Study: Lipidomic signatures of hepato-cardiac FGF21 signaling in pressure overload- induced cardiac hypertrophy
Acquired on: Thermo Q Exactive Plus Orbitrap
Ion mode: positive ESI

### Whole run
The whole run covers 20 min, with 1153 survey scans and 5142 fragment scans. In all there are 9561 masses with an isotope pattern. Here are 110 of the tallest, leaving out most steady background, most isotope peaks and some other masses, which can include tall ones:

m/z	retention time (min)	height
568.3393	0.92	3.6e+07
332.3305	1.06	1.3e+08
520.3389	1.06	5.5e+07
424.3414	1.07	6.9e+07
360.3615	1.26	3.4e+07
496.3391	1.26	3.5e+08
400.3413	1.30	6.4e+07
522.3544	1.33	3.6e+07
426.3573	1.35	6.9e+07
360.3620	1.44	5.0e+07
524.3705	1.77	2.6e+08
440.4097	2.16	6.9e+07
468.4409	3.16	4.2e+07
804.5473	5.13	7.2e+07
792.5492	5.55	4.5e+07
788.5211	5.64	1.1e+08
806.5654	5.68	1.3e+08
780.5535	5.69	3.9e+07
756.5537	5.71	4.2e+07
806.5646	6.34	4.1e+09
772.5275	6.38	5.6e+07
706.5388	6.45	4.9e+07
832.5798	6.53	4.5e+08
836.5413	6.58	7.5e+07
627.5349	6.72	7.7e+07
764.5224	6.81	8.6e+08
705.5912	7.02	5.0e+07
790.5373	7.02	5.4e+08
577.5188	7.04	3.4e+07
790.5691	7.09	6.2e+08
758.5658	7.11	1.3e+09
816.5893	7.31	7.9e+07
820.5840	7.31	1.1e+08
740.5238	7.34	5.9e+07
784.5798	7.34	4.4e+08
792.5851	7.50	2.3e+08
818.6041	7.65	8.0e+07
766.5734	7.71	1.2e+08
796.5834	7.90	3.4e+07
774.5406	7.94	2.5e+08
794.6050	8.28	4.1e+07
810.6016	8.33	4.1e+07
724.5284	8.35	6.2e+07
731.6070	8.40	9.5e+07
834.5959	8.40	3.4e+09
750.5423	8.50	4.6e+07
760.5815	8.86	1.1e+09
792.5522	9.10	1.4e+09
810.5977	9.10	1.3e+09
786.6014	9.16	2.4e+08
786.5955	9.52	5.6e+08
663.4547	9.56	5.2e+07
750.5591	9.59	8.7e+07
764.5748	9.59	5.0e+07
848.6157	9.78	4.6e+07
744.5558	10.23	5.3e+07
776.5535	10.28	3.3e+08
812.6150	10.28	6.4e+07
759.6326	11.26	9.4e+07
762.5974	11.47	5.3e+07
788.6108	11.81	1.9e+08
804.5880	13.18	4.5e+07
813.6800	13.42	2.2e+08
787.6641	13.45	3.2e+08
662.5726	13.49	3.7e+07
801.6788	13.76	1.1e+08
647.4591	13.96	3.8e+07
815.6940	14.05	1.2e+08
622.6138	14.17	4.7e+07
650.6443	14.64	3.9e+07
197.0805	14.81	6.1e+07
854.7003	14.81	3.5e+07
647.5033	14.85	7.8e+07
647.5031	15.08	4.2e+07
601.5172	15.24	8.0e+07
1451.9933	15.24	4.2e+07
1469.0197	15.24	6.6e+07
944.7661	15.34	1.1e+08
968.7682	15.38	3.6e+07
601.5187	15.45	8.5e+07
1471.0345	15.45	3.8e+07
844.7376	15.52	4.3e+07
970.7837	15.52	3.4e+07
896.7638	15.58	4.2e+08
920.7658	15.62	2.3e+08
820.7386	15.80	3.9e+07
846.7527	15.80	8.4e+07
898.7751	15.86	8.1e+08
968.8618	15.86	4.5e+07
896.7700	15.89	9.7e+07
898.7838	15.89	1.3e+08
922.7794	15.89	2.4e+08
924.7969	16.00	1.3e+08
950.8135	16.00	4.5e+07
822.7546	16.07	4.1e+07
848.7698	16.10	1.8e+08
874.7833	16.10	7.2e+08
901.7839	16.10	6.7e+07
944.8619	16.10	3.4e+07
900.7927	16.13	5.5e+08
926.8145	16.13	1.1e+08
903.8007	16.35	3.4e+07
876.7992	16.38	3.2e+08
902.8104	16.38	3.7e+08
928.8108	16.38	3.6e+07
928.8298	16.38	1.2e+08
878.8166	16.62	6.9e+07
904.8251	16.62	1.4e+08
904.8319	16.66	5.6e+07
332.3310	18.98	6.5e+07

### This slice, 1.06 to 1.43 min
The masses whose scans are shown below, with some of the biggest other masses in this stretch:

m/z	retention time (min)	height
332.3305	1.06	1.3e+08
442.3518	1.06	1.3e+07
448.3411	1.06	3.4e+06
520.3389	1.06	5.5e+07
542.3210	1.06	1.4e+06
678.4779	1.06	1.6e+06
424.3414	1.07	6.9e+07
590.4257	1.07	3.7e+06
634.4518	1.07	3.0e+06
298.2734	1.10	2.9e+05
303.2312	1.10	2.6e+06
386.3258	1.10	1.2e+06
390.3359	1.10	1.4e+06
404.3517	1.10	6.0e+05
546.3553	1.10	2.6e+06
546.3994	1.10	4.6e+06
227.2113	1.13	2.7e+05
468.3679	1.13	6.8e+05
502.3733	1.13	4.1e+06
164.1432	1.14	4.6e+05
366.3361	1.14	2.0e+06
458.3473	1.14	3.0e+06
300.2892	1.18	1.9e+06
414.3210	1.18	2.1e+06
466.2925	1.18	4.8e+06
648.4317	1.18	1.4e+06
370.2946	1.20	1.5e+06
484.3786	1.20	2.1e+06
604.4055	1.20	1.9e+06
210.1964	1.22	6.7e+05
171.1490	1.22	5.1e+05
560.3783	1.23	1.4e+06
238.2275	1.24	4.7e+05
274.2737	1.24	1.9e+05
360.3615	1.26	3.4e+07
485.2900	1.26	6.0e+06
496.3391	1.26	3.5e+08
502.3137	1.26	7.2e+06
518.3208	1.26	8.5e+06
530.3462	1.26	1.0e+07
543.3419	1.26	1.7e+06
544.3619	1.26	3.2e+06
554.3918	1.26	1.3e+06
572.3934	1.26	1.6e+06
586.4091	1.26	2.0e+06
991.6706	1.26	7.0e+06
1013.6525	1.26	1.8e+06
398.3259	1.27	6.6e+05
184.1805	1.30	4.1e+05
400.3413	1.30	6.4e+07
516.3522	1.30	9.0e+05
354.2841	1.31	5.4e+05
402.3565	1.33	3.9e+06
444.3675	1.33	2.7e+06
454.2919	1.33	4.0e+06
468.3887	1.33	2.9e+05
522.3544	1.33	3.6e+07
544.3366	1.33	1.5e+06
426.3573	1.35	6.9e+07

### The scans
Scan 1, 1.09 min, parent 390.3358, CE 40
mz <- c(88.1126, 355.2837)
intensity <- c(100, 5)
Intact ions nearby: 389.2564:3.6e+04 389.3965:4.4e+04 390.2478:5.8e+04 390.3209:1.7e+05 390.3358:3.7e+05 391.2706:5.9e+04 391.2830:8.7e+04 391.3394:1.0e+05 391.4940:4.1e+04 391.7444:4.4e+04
Ion formula probably C25H44NO2+. (p = 0.78).
Peaks:
  88.1126 C5H14N+

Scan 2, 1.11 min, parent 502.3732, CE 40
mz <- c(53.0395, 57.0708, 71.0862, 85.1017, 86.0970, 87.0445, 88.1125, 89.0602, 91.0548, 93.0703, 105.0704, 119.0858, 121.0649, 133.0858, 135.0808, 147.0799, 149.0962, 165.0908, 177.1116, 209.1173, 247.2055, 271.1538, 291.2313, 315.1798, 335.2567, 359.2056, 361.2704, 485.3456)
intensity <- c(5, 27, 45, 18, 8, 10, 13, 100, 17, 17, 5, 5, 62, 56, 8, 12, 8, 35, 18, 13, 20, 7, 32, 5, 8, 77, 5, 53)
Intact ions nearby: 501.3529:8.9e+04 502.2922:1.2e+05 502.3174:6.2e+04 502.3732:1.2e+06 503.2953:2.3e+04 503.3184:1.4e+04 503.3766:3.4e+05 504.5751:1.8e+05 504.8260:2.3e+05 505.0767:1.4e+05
Ion formula C27H52NO7+; adduct and structure open. (p = 1.00).
Peaks:
  53.0395 C4H5+
  57.0708 C4H9+
  71.0862 C5H11+
  85.1017 C6H13+
  87.0445 C4H7O2+
  91.0548 C7H7+
  93.0703 C7H9+
  105.0704 C8H9+
  119.0858 C9H11+
  121.0649 C8H9O+
  135.0808 C9H11O+
  147.0799 C10H11O+
  149.0962 C10H13O+
  165.0908 C10H13O2+
  209.1173 C12H17O3+
  247.2055 C17H27O+
  271.1538 C14H23O5+
  315.1798 C16H27O6+
  359.2056 C18H31O7+
  485.3456 C27H49O7+ loss of NH3

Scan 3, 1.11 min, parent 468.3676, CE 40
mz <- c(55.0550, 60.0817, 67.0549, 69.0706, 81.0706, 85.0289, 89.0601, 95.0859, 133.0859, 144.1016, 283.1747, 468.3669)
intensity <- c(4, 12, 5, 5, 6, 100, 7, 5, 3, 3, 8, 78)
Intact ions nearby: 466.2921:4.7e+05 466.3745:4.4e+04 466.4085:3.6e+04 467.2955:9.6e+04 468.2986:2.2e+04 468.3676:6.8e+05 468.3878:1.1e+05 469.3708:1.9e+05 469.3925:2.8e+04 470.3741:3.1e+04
[M+H]+ of CAR 20:2;O, C27H49NO5 (rule-based lipid annotation).
Peaks:
  55.0550 C4H7+
  60.0817 C3H10N+
  67.0549 C5H7+
  69.0706 C5H9+
  81.0706 C6H9+
  85.0289 C4H5O2+
  95.0859 C7H11+
  468.3669 precursor

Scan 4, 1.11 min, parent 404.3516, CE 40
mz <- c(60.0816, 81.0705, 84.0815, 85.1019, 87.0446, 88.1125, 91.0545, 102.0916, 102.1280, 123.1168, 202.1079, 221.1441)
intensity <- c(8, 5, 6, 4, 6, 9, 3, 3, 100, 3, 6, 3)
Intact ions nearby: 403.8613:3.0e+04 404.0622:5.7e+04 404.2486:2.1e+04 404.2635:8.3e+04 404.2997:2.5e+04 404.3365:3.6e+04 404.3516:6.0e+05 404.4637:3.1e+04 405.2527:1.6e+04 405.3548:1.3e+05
Ion formula probably C26H46NO2+. (p = 0.85).
Peaks:
  60.0816 C3H10N+
  81.0705 C6H9+
  84.0815 C5H10N+
  87.0446 C4H7O2+
  88.1125 C5H14N+
  102.1280 C6H16N+

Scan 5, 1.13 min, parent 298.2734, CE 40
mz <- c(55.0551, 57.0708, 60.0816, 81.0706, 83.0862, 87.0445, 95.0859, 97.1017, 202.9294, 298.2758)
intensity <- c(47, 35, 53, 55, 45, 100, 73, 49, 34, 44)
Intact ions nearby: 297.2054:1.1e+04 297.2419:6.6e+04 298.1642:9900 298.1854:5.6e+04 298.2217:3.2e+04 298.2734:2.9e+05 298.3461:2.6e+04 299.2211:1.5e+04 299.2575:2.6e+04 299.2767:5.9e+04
Ion formula C18H36NO2+; adduct and structure open. (p = 0.98).
Peaks:
  55.0551 C4H7+
  57.0708 C4H9+
  60.0816 C3H10N+
  81.0706 C6H9+
  83.0862 C6H11+
  87.0445 C4H7O2+
  95.0859 C7H11+
  97.1017 C7H13+
  298.2758 precursor

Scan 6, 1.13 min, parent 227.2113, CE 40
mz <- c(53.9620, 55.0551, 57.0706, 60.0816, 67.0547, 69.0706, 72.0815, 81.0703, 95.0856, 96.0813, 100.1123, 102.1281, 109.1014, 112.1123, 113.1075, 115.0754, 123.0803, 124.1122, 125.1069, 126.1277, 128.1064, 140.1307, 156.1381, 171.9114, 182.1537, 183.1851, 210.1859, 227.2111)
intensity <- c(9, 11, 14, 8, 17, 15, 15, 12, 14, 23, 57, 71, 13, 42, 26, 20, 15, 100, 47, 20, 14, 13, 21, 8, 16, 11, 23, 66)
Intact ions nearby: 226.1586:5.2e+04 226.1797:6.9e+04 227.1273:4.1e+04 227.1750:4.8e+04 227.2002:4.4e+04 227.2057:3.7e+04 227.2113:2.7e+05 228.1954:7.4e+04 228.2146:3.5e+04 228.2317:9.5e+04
Ion formula C13H27N2O+; adduct and structure open. (p = 0.95).
Peaks:
  55.0551 C4H7+
  57.0706 C4H9+
  60.0816 C3H10N+
  67.0547 C5H7+
  69.0706 C5H9+
  72.0815 C4H10N+
  81.0703 C6H9+
  95.0856 C7H11+
  96.0813 C6H10N+
  100.1123 C6H14N+
  102.1281 C6H16N+
  109.1014 C8H13+
  112.1123 C7H14N+
  113.1075 C6H13N2+
  123.0803 C8H11O+
  124.1122 C8H14N+
  125.1069 C7H13N2+
  126.1277 C8H16N+
  128.1064 C7H14NO+ loss of C6H13N
  156.1381 C9H18NO+ loss of C4H9N
  182.1537 C11H20NO+ loss of C2H7N
  183.1851 C11H23N2+ loss of C2H4O
  210.1859 C13H24NO+ loss of NH3
  227.2111 precursor

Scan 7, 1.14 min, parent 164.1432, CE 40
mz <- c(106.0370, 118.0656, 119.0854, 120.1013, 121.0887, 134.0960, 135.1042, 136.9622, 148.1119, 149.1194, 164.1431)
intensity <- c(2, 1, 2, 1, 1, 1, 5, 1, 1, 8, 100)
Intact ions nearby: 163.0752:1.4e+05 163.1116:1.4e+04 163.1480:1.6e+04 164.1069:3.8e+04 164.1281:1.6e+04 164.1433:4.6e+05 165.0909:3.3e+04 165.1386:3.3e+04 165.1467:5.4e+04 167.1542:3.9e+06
Ion C11H18N+, likely [M+H]+ of C11H17N; structure open. (p = 0.92).
Peaks:
  119.0854 C9H11+ loss of C2H7N
  121.0887 C8H11N+•
  134.0960 C9H12N+ loss of C2H6
  135.1042 C9H13N+•
  148.1119 C10H14N+ loss of CH4
  149.1194 C10H15N+•
  164.1431 precursor

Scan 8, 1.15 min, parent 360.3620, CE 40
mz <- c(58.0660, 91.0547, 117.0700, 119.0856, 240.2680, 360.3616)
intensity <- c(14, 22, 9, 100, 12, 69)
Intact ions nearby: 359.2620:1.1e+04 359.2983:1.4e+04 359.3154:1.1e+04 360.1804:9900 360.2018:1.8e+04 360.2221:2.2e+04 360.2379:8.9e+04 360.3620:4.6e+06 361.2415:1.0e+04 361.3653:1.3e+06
Ion C25H46N+, likely [M]+ of C25H46N; structure open. (p = 0.97).
Peaks:
  58.0660 C3H8N+
  91.0547 C7H7+
  117.0700 C9H9+
  119.0856 C9H11+
  240.2680 C16H34N+
  360.3616 precursor
Candidates for C25H46N [M]+, with the chance of each:
  (4-ethylphenyl)methyl-dimethyl-tetradecylazanium, CCCCCCCCCCCCCC[N+](C)(C)Cc1ccc(CC)cc1 49%
  Cetalkonium, CCCCCCCCCCCCCCCC[N+](C)(C)Cc1ccccc1 13%
  something else 38%

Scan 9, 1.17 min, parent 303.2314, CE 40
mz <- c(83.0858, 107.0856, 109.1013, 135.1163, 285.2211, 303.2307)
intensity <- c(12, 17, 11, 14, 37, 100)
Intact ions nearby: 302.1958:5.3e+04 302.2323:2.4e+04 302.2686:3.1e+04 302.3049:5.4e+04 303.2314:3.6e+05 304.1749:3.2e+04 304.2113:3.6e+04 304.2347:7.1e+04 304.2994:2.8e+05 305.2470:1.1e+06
Ion formula C20H31O2+; adduct and structure open. (p = 0.98).
Peaks:
  83.0858 C6H11+
  107.0856 C8H11+
  109.1013 C8H13+
  135.1163 C10H15+
  285.2211 C20H29O+ loss of H2O
  303.2307 precursor

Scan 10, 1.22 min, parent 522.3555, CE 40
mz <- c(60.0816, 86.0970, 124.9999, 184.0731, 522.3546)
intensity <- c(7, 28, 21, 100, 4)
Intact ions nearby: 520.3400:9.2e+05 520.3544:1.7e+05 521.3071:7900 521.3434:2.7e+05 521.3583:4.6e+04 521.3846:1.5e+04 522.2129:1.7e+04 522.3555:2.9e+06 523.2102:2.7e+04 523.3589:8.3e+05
Level 3: LPC 18:1 | C26H52NO7P | [M+H]+.
Peaks:
  60.0816 C3H10N+
  86.0970 C5H12N+
  124.9999 C2H6O4P+
  184.0731 C5H15NO4P+
  522.3546 precursor

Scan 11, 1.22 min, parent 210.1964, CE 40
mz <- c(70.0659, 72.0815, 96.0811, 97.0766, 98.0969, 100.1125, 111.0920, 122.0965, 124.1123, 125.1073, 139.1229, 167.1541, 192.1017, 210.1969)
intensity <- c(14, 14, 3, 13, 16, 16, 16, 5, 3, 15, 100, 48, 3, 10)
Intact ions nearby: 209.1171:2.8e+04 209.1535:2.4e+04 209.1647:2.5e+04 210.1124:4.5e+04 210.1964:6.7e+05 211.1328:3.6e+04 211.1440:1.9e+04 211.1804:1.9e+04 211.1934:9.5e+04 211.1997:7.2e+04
Ion formula C12H24N3+; adduct and structure open. (p = 0.98).
Peaks:
  70.0659 C4H8N+
  72.0815 C4H10N+
  97.0766 C5H9N2+
  98.0969 C6H12N+
  100.1125 C6H14N+
  111.0920 C6H11N2+ loss of C6H13N
  122.0965 C8H12N+ loss of C4H12N2
  125.1073 C7H13N2+ loss of C5H11N
  139.1229 C8H15N2+ loss of C4H9N
  167.1541 C10H19N2+ loss of C2H5N
  210.1969 precursor

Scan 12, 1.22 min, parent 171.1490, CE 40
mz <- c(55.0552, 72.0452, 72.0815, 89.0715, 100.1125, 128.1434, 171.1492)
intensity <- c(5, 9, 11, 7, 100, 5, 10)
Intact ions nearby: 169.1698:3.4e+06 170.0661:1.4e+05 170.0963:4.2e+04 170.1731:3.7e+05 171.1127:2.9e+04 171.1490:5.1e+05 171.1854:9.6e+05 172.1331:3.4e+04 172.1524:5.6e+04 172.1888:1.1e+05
Ion C9H19N2O+, likely [M+H]+ of C9H18N2O; structure open. (p = 0.92).
Peaks:
  55.0552 C4H7+
  72.0452 C3H6NO+ loss of C6H13N
  72.0815 C4H10N+ loss of C5H9NO
  89.0715 C3H9N2O+ loss of C6H10
  100.1125 C6H14N+ loss of C3H5NO
  128.1434 C8H18N+ loss of HNCO
  171.1492 precursor
Candidates for C9H18N2O [M+H]+, with the chance of each:
  3-amino-N-cyclohexylpropanamide, NCCC(=O)NC1CCCCC1 4%
  1-Cyclohexyl-3-ethylurea, CCNC(=O)NC1CCCCC1 4%
  2-amino-N-cyclohexylpropanamide, CC(N)C(=O)NC1CCCCC1 3%
  something else 89%

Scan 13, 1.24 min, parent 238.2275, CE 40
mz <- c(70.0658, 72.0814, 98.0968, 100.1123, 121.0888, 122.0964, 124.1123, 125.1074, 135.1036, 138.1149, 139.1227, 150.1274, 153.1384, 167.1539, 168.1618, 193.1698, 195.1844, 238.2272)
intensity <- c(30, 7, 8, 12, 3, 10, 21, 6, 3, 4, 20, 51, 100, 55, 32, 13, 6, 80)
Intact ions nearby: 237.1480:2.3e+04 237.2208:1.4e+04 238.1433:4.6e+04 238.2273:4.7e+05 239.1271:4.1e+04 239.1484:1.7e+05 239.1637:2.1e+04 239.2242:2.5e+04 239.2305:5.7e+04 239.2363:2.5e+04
Ion formula C14H28N3+; adduct and structure open. (p = 0.95).
Peaks:
  70.0658 C4H8N+
  72.0814 C4H10N+
  98.0968 C6H12N+
  100.1123 C6H14N+
  122.0964 C8H12N+
  124.1123 C8H14N+
  125.1074 C7H13N2+
  139.1227 C8H15N2+ loss of C6H13N
  150.1274 C10H16N+ loss of C4H12N2
  153.1384 C9H17N2+ loss of C5H11N
  167.1539 C10H19N2+ loss of C4H9N
  193.1698 C12H21N2+ loss of C2H7N
  238.2272 precursor

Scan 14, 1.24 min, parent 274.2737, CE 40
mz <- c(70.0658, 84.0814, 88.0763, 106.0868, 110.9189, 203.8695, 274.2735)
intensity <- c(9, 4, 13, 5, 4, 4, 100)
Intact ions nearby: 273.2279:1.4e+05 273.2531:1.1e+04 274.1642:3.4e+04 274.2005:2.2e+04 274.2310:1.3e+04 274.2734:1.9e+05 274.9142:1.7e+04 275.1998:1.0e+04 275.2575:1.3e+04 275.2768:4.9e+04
Ion formula C16H36NO2+; adduct and structure open. (p = 1.00).
Peaks:
  70.0658 C4H8N+
  84.0814 C5H10N+
  88.0763 C4H10NO+
  106.0868 C4H12NO2+
  274.2735 precursor

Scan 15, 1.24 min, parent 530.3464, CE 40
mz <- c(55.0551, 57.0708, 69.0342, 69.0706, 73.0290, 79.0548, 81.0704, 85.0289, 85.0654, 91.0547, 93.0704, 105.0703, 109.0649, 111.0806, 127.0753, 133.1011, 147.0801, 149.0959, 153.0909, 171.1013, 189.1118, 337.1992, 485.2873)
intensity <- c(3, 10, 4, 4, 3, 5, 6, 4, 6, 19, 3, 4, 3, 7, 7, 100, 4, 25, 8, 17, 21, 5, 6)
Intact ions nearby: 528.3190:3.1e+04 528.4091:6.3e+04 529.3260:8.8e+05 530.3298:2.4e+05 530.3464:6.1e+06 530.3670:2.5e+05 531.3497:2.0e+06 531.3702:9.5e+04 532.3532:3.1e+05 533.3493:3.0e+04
Ion C31H48NO6+, likely [M+NH4]+ of C31H44O6; structure open. (p = 0.90).
Peaks:
  57.0708 C4H9+
  69.0342 C4H5O+
  69.0706 C5H9+
  79.0548 C6H7+
  81.0704 C6H9+
  85.0289 C4H5O2+
  85.0654 C5H9O+
  91.0547 C7H7+
  105.0703 C8H9+
  111.0806 C7H11O+
  127.0753 C7H11O2+
  133.1011 C10H13+
  149.0959 C10H13O+
  153.0909 C9H13O2+
  171.1013 C9H15O3+
  189.1118 C9H17O4+

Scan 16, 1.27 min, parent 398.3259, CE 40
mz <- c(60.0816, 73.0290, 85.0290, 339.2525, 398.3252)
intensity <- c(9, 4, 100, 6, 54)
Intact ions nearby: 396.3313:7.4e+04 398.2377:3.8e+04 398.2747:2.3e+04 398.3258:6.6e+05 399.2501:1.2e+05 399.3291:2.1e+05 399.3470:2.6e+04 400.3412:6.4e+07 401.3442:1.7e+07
acylcarnitine; CAR 16:1; C23H43NO4; [M+H]+. Double-bond position and branching are not determined.
Peaks:
  60.0816 C3H10N+
  85.0290 C4H5O2+
  339.2525 C20H35O4+ loss of C3H9N
  398.3252 precursor

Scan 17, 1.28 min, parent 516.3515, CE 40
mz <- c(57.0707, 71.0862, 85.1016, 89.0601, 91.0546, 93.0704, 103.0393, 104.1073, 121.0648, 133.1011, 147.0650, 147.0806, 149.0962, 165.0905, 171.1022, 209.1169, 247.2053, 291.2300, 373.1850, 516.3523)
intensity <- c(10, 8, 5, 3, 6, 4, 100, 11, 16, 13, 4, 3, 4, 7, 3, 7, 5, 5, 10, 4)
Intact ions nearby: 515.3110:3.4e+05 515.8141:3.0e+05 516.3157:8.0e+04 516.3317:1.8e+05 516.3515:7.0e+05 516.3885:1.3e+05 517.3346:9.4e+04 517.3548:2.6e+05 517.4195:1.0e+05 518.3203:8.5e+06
Ion C27H50NO8+, likely [M+NH4]+ of C27H46O8; structure open. (p = 0.90).
Peaks:
  57.0707 C4H9+
  71.0862 C5H11+
  85.1016 C6H13+
  91.0546 C7H7+
  93.0704 C7H9+
  103.0393 C4H7O3+
  121.0648 C8H9O+
  133.1011 C10H13+
  149.0962 C10H13O+
  165.0905 C10H13O2+
  209.1169 C12H17O3+
  247.2053 C17H27O+
  373.1850 C18H29O8+
  516.3523 precursor
Candidates for C27H46O8 [M+NH4]+, with the chance of each:
  CCCCCCCCCc1ccc(OCCOCCOCCOCCOCCOCC(=O)O)cc1 32%
  CCCCCCC(C)(C)c1ccc(OCCOCCOCCOCCOCCOCC(=O)O)cc1 (in silico) 6%
  CCC(C)CCC(CC)c1ccc(OCCOCCOCCOCCOCCOCC(=O)O)cc1 4%
  something else 58%

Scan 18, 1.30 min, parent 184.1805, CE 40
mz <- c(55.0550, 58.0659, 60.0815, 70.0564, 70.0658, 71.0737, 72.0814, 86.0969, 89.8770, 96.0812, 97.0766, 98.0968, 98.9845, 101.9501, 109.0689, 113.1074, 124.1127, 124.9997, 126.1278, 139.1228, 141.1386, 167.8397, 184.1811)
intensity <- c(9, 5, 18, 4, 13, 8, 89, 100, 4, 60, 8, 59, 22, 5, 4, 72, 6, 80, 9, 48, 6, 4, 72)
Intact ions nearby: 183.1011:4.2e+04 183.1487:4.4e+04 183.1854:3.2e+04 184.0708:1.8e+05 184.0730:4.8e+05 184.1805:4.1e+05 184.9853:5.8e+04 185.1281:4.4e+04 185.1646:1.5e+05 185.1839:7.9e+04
Ion formula C10H22N3+; adduct and structure open. (p = 0.98).
Peaks:
  55.0550 C4H7+
  58.0659 C3H8N+
  60.0815 C3H10N+
  70.0658 C4H8N+
  72.0814 C4H10N+
  86.0969 C5H12N+ loss of C5H10N2
  96.0812 C6H10N+ loss of C4H12N2
  97.0766 C5H9N2+ loss of C5H13N
  98.0968 C6H12N+ loss of C4H10N2
  113.1074 C6H13N2+ loss of C4H9N
  124.1127 C8H14N+ loss of C2H8N2
  126.1278 C8H16N+ loss of C2H6N2
  139.1228 C8H15N2+ loss of C2H7N
  141.1386 C8H17N2+ loss of C2H5N
  184.1811 precursor

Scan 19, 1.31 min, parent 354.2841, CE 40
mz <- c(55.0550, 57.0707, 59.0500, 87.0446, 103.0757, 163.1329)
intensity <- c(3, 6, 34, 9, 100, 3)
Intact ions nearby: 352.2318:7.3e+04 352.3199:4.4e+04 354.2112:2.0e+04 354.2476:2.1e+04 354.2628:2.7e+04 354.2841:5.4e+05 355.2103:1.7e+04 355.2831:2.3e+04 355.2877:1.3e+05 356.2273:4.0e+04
Ion C17H40NO6+, likely [M+NH4]+ of C17H36O6; structure open. (p = 0.95).
Peaks:
  57.0707 C4H9+
  59.0500 C3H7O+
  87.0446 C4H7O2+
  103.0757 C5H11O2+
Candidates for C17H36O6 [M+NH4]+, with the chance of each:
  CCCCOCCOCCOCOCCOCCOCCCC 29%
  something else 71%

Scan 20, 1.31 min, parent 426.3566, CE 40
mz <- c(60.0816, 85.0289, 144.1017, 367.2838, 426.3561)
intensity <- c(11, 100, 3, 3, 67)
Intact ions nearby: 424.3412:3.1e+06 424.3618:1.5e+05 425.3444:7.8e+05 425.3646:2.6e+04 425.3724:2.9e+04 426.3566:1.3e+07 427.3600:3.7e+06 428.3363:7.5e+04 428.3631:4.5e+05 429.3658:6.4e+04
Ion formula C25H48NO4+; adduct and structure open. (p = 1.00). Likely class: Fatty Acyls.
Peaks:
  60.0816 C3H10N+
  85.0289 C4H5O2+
  426.3561 precursor

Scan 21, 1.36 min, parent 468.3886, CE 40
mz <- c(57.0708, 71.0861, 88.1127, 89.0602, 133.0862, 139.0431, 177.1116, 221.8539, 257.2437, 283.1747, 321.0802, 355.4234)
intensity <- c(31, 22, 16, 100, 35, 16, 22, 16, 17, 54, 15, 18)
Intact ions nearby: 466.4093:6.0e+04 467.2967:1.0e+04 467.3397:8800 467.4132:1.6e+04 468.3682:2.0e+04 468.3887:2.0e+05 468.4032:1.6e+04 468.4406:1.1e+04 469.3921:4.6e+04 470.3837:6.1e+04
Ion C24H54NO7+, likely [M+NH4]+ of C24H50O7; structure open. (p = 0.92).
Peaks:
  57.0708 C4H9+
  71.0861 C5H11+
  283.1747 C12H27O7+
Candidates for C24H50O7 [M+NH4]+, with the chance of each:
  Hexaethylene glycol monododecyl ether, CCCCCCCCCCCCOCCOCCOCCOCCOCCOCCO 18%
  CCCCCCCCCCC(C)OCCOCCOCCOCCOCCOCCO (in silico) 5%
  CC(C)CC(C)CC(CC(C)C)OCCOCCOCCOCCOCCOCCO 4%
  something else 73%

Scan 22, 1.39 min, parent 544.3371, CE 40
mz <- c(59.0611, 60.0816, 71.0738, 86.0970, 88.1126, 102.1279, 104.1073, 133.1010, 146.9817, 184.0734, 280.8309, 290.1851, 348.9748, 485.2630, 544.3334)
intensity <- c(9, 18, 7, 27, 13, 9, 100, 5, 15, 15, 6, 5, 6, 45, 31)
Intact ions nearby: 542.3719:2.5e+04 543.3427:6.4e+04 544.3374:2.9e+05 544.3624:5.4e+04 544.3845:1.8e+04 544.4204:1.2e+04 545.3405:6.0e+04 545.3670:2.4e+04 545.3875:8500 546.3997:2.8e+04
Comes out with scan 10, and together they fit one molecule, C26H52NO7P, as [M+H]+ there and [M+Na]+ here. The ion is then C26H52NNaO7P+.
Peaks:
  60.0816 C3H10N+
  86.0970 C5H12N+
  88.1126 C5H14N+
  102.1279 C6H16N+
  104.1073 C5H14NO+
  133.1010 C10H13+
  146.9817 C2H5NaO4P+
  290.1851 C12H30NNaO3P+
  485.2630 C23H43NaO7P+ loss of C3H9N
  544.3334 precursor

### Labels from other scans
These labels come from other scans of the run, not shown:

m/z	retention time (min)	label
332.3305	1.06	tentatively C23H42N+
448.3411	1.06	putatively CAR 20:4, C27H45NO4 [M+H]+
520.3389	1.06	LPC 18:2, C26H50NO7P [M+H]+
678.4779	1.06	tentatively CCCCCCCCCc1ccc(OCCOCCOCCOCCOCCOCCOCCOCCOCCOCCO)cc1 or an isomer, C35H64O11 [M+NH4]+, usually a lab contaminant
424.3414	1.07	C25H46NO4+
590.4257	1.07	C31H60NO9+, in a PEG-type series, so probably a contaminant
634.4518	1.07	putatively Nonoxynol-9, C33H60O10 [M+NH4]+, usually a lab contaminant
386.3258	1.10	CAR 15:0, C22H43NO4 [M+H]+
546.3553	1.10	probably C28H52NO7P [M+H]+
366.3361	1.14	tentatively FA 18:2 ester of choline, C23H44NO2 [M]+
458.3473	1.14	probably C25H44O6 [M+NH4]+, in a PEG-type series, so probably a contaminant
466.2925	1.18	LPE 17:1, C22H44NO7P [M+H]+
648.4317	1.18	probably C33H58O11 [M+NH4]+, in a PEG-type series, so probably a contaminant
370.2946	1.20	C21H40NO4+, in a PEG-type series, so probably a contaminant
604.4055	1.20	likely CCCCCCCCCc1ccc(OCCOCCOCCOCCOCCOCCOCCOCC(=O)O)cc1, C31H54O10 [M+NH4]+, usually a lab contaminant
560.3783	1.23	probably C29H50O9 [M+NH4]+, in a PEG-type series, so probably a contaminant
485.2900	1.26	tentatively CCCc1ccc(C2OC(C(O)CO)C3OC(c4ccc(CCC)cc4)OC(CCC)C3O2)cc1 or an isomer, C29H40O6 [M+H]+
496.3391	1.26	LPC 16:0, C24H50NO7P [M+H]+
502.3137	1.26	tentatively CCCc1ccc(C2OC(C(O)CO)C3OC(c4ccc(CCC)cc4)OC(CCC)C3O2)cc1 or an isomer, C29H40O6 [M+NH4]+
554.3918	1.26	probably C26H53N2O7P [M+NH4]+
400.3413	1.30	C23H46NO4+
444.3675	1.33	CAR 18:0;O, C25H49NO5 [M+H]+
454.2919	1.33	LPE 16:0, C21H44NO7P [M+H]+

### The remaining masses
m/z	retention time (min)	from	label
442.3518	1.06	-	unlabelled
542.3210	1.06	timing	probably [M+Na]+ of the molecule that gives 520.3389 (LPC 18:2)
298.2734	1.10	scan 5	C18H36NO2+
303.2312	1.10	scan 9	C20H31O2+
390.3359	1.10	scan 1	tentatively C25H44NO2+
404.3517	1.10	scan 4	tentatively C26H46NO2+
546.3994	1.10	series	probably a PEG-type polymer or detergent, in a series with steps of C2H4O
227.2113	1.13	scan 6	C13H27N2O+
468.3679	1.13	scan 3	CAR 20:2;O, C27H49NO5 [M+H]+
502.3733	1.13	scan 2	C27H52NO7+, in a PEG-type series, so probably a contaminant
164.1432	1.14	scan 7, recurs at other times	probably C11H17N [M+H]+ (perhaps background, or a peak's tail)
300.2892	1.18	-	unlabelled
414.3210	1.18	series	probably a PEG-type polymer or detergent, in a series with steps of C2H4O
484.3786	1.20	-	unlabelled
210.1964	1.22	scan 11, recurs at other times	C12H24N3+ (perhaps background, or a peak's tail)
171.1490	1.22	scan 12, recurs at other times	probably C9H18N2O [M+H]+ (perhaps background, or a peak's tail)
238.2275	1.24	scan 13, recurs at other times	C14H28N3+ (perhaps background, or a peak's tail)
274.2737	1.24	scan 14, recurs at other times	C16H36NO2+ (perhaps background, or a peak's tail)
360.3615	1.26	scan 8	probably C25H46N [M]+
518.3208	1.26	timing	probably [M+Na]+ of the molecule that gives 496.3391 (LPC 16:0)
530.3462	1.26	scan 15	probably C31H44O6 [M+NH4]+
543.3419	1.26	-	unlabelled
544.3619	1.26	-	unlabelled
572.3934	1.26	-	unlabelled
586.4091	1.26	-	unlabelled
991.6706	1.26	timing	probably [2M+H]+ of the molecule that gives 496.3391 (LPC 16:0)
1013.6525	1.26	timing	probably [2M+Na]+ of the molecule that gives 496.3391 (LPC 16:0)
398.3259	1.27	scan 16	CAR 16:1, C23H43NO4 [M+H]+
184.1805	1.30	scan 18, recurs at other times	C10H22N3+ (perhaps background, or a peak's tail)
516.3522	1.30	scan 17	probably C27H46O8 [M+NH4]+, in a PEG-type series, so probably a contaminant
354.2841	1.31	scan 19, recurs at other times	probably C17H36O6 [M+NH4]+ (perhaps background, or a peak's tail)
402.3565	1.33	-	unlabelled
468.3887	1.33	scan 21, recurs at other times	probably C24H50O7 [M+NH4]+ (perhaps background, or a peak's tail)
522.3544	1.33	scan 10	LPC 18:1, C26H52NO7P [M+H]+
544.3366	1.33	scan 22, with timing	probably [M+Na]+ of the molecule that gives 522.3544 (LPC 18:1)
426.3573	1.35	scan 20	C25H48NO4+

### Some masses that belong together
- At 1.06 min, 2 masses probably come from one molecule, LPC 18:2 (C26H50NO7P): 520.3389 [M+H]+ and 542.3210 [M+Na]+.
- At 1.26 min, 4 masses probably come from one molecule, LPC 16:0 (C24H50NO7P): 496.3391 [M+H]+, 518.3208 [M+Na]+, 991.6706 [2M+H]+ and 1013.6525 [2M+Na]+.
- At 1.33 min, 2 masses probably come from one molecule, LPC 18:1 (C26H52NO7P): 522.3544 [M+H]+ and 544.3366 [M+Na]+.